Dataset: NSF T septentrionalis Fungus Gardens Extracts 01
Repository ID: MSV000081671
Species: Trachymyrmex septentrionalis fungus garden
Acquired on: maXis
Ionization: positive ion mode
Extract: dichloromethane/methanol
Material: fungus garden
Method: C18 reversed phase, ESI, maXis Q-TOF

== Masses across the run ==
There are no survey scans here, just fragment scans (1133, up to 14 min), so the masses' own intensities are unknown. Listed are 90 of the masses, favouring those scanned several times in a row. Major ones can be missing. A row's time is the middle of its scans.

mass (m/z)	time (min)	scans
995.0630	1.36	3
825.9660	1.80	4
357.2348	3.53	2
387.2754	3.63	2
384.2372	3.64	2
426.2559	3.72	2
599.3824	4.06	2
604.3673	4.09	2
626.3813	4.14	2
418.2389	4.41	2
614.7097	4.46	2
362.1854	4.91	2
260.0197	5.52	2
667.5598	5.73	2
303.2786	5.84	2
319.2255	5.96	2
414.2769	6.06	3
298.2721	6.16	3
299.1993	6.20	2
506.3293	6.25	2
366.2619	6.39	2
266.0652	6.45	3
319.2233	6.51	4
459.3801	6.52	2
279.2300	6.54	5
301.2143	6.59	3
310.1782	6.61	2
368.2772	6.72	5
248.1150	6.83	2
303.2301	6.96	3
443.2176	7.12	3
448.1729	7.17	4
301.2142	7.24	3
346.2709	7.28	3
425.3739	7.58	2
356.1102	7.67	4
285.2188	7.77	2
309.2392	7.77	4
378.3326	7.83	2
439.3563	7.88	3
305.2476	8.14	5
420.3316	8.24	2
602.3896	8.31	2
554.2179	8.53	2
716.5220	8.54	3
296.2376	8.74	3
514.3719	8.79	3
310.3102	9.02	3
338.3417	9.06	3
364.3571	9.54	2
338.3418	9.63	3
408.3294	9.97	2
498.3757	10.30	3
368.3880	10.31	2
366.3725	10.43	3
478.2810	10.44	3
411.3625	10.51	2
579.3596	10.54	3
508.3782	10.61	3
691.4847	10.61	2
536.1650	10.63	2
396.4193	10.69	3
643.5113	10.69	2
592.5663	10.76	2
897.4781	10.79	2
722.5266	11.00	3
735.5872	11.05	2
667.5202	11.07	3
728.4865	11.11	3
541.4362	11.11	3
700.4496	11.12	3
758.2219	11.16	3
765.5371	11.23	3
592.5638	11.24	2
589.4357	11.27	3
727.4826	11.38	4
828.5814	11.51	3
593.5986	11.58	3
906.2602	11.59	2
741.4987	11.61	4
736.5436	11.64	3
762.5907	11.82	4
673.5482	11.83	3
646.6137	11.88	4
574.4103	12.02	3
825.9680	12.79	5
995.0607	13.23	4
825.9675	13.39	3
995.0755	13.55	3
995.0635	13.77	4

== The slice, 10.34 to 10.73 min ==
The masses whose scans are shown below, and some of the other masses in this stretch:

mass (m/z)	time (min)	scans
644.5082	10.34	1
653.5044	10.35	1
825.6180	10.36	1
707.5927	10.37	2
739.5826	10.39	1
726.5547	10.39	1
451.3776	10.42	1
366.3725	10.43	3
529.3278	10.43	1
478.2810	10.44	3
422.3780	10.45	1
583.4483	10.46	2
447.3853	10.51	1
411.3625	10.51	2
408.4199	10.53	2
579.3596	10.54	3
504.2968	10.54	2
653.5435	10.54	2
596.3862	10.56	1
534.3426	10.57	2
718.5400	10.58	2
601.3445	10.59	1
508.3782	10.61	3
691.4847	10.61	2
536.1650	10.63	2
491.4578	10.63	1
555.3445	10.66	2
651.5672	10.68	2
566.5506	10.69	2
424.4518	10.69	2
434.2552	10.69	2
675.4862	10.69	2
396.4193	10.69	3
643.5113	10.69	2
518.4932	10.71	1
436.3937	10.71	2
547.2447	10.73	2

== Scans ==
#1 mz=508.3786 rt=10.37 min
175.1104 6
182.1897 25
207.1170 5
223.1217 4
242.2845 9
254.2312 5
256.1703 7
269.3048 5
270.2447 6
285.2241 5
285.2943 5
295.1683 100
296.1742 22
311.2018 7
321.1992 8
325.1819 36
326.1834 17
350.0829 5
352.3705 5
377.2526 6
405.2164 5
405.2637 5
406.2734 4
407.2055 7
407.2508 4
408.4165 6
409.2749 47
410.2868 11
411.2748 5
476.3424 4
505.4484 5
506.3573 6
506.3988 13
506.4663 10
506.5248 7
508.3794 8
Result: Ranked ion formulas (unconfirmed): C33H50NO3+, score 0.29. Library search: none.

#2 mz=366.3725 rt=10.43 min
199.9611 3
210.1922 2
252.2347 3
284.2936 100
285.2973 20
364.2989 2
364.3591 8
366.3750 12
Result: C24H48NO+; most likely C24H47NO as [M+H]+. No structure assigned. This scan alone may not settle the call.
Chance of each structure for C24H47NO [M+H]+: N-cyclohexyloctadecanamide, CCCCCCCCCCCCCCCCCC(=O)NC1CCCCC1: 0.23; not listed: 0.77
Fragment ions: 366.3750 C24H48NO+ precursor; 284.2936 C18H38NO+ (loss of C6H10)

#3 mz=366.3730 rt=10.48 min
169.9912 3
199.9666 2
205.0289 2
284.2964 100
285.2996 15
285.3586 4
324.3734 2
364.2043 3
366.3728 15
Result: The ion is C24H48NO+. This scan alone may not settle the call.

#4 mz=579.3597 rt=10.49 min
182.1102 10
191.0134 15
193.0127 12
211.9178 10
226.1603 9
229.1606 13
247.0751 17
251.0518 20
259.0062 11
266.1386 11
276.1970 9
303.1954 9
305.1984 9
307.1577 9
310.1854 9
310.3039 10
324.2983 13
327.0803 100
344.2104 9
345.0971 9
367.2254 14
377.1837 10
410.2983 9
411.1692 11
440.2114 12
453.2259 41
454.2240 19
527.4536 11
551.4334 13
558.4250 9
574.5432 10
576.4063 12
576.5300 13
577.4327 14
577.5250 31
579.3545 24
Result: Tentative composition C36H52O4P+. This scan alone may not settle the call.

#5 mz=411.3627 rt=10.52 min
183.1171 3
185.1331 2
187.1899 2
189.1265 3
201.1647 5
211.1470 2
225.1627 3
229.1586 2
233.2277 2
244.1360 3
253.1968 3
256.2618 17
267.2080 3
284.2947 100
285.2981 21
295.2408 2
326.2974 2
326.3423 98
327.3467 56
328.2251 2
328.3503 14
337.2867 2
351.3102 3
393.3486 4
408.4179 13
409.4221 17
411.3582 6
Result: The ion is C29H47O+. This scan alone may not settle the call. Much of the strong signal is not assigned to this ion.

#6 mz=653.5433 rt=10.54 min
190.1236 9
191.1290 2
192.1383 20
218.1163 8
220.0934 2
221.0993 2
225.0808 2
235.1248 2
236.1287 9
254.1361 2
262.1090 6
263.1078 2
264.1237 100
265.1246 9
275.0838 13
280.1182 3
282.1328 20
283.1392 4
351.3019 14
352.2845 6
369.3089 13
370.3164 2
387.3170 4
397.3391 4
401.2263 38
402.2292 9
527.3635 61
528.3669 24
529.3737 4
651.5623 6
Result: Tentative composition C38H73N2O6+. Another ion of the same compound would help confirm this.
Fragment ions: 352.2845 C21H38NO3+; 351.3019 C21H39N2O2+; 282.1328 C14H20NO5+; 264.1237 C14H18NO4+; 236.1287 C13H18NO3+; 192.1383 C12H18NO+

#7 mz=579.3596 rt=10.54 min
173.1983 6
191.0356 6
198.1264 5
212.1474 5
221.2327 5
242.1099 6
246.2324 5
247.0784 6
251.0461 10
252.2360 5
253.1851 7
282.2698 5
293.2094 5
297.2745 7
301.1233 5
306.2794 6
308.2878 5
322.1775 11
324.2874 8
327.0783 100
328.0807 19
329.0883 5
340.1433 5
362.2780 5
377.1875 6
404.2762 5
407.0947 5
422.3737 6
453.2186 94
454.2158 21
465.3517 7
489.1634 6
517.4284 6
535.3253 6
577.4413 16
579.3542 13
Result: Tentative composition C36H52O4P+. Likely class: Organic phosphoric acids and derivatives.
Chance of each structure for C36H51O4P [M+H]+: bis(2-nonylphenyl) phenyl phosphate, CCCCCCCCCc1ccccc1OP(=O)(Oc1ccccc1)Oc1ccccc1CCCCCCCCC: 0.14; bis(4-nonylphenyl) phenyl phosphate, CCCCCCCCCc1ccc(OP(=O)(Oc2ccccc2)Oc2ccc(CCCCCCCCC)cc2)cc1: 0.11; not listed: 0.75
Fragment ions: 579.3542 C36H52O4P+ precursor; 465.3517 C35H45+; 453.2186 C27H34O4P+; 377.1875 C21H30O4P+; 327.0783 C18H16O4P+; 251.0461 C12H12O4P+

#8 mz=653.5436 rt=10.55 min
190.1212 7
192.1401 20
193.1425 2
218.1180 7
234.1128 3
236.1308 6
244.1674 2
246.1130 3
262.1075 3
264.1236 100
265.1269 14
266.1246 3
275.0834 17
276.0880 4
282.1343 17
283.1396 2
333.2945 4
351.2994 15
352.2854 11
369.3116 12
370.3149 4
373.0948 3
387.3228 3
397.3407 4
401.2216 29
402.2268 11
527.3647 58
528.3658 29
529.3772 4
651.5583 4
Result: Tentative composition C38H73N2O6+. Another ion of the same compound would help confirm this.

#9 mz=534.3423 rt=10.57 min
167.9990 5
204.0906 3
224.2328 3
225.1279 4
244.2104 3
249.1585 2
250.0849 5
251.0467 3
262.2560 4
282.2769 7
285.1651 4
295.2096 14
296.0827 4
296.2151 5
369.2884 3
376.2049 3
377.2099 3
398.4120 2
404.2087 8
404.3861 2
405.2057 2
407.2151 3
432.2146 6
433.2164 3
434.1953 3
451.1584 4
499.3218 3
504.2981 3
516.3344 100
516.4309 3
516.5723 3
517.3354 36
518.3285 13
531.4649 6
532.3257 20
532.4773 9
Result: Tentative composition C30H48NO7+.

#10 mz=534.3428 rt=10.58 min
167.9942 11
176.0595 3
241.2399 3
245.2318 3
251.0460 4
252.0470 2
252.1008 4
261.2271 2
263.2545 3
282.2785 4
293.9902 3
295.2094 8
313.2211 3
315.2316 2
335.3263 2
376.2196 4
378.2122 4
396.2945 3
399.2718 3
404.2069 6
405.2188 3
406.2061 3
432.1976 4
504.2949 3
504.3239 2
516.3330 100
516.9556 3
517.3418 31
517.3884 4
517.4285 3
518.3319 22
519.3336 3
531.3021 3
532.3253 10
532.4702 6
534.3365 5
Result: Tentative composition C30H48NO7+.
Fragment ions: 534.3365 C30H48NO7+ precursor; 517.3418 C30H47NO6+•; 516.3330 C30H46NO6+ (loss of H2O); 404.2069 C22H30NO6+

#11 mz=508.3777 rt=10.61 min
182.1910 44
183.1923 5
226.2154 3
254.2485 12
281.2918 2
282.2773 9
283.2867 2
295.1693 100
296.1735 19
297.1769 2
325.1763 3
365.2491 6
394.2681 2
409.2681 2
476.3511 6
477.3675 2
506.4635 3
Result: Tentative composition C33H50NO3+. Another ion of the same compound would help confirm this.
Fragment ions: 476.3511 C32H46NO2+ (loss of CH4O); 295.1693 C20H23O2+; 254.2485 C16H32NO+; 182.1910 C12H24N+

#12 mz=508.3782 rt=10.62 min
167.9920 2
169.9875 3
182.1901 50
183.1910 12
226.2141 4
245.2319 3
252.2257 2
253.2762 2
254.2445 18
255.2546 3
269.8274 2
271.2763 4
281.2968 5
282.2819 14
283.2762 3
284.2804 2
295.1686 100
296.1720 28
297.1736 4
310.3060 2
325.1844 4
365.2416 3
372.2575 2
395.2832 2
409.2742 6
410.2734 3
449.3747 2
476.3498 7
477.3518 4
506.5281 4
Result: Tentative composition C33H50NO3+. Another ion of the same compound would help confirm this.
Fragment ions: 476.3498 C32H46NO2+ (loss of CH4O); 409.2742 C27H37O3+ (loss of C6H13N); 295.1686 C20H23O2+; 182.1901 C12H24N+

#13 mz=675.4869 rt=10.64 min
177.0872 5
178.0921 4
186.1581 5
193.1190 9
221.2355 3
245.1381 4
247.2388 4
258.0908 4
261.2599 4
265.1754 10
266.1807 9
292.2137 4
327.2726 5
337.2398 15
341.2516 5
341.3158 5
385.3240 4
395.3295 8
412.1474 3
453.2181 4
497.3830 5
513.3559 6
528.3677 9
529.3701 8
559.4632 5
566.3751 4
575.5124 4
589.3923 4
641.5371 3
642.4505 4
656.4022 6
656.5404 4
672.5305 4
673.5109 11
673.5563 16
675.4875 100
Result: Tentative composition C37H70O8P+. What was isolated is the M+2 isotope of that ion.

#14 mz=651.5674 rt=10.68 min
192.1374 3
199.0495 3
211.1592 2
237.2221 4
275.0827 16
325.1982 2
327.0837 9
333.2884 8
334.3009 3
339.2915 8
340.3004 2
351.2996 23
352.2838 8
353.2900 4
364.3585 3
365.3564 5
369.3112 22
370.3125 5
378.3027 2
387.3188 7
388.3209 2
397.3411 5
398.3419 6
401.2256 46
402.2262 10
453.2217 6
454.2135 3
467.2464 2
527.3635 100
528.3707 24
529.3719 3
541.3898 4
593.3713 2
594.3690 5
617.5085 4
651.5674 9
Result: The ion is C39H75N2O5+. This scan alone may not settle the call. Much of the strong signal is not assigned to this ion.

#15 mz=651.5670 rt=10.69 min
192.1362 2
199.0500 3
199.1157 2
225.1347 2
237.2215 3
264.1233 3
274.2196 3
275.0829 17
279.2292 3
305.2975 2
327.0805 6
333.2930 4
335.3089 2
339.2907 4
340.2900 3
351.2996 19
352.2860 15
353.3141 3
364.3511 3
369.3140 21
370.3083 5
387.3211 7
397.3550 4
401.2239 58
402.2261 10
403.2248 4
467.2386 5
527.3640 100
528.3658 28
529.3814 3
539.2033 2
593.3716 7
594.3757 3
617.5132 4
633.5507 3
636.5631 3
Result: The ion is C39H75N2O5+. This scan alone may not settle the call. Much of the strong signal is not assigned to this ion.

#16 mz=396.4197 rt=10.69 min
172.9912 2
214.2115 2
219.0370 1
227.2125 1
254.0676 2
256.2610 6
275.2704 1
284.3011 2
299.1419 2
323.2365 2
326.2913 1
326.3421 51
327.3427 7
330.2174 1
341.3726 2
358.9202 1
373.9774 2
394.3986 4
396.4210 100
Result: Tentative composition C26H54NO+. This scan alone may not settle the call.
Chance of each structure for C26H53NO [M+H]+: N-butyldocosanamide, CCCCCCCCCCCCCCCCCCCCCC(=O)NCCCC: 0.11; N-tert-butyldocosanamide, CCCCCCCCCCCCCCCCCCCCCC(=O)NC(C)(C)C: 0.06; N-(2-methylpropyl)docosanamide, CCCCCCCCCCCCCCCCCCCCCC(=O)NCC(C)C: 0.06; N-octadecyloctanamide, CCCCCCCCCCCCCCCCCCNC(=O)CCCCCCC: 0.03; not listed: 0.74
Fragment ions: 396.4210 C26H54NO+ precursor; 326.3421 C21H44NO+ (loss of C5H10)

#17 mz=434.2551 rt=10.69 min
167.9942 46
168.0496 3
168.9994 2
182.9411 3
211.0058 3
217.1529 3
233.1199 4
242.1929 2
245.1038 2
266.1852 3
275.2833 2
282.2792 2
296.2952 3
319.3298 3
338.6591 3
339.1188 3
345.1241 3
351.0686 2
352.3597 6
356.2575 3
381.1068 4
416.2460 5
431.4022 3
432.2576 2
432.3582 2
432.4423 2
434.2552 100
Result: Tentative composition C24H36NO6+. This scan alone may not settle the call.

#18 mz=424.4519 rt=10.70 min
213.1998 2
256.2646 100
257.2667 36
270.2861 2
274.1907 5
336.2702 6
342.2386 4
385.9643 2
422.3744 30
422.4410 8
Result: Tentative composition C28H58NO+. This scan alone may not settle the call.

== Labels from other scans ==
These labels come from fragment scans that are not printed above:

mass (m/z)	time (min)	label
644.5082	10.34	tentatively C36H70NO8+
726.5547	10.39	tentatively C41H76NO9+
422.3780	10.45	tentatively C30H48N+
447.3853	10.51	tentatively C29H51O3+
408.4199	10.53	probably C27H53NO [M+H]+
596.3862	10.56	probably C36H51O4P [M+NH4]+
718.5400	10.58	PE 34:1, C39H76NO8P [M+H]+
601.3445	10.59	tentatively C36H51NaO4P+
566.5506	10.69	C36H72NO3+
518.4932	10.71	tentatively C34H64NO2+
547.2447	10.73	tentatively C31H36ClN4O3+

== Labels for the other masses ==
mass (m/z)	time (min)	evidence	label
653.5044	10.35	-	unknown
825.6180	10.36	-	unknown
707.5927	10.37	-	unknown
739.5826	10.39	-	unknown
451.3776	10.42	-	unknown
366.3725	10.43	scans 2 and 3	probably C24H47NO [M+H]+
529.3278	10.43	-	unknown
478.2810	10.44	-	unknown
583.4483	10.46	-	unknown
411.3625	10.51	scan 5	probably C29H47O+ (the spectrum may be mixed)
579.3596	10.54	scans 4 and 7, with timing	probably [M+H]+ of the molecule that gives 596.3862 (C36H51O4P)
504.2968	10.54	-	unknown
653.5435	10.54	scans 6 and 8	tentatively C38H73N2O6+
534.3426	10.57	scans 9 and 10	tentatively C30H48NO7+
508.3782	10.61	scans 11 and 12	tentatively C33H50NO3+
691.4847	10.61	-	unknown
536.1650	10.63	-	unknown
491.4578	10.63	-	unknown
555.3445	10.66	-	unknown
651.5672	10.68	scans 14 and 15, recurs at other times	probably C39H75N2O5+ (the spectrum may be mixed) (perhaps background, or a peak's tail)
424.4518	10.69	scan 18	tentatively C28H58NO+
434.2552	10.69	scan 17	tentatively C24H36NO6+
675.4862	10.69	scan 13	perhaps an isotope peak of C37H70O8P+
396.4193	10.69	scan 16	tentatively C26H54NO+
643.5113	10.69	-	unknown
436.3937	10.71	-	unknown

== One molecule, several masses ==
- At 10.56 min, 2 masses probably come from one molecule, C36H51O4P: 596.3862 [M+NH4]+ and 579.3596 [M+H]+.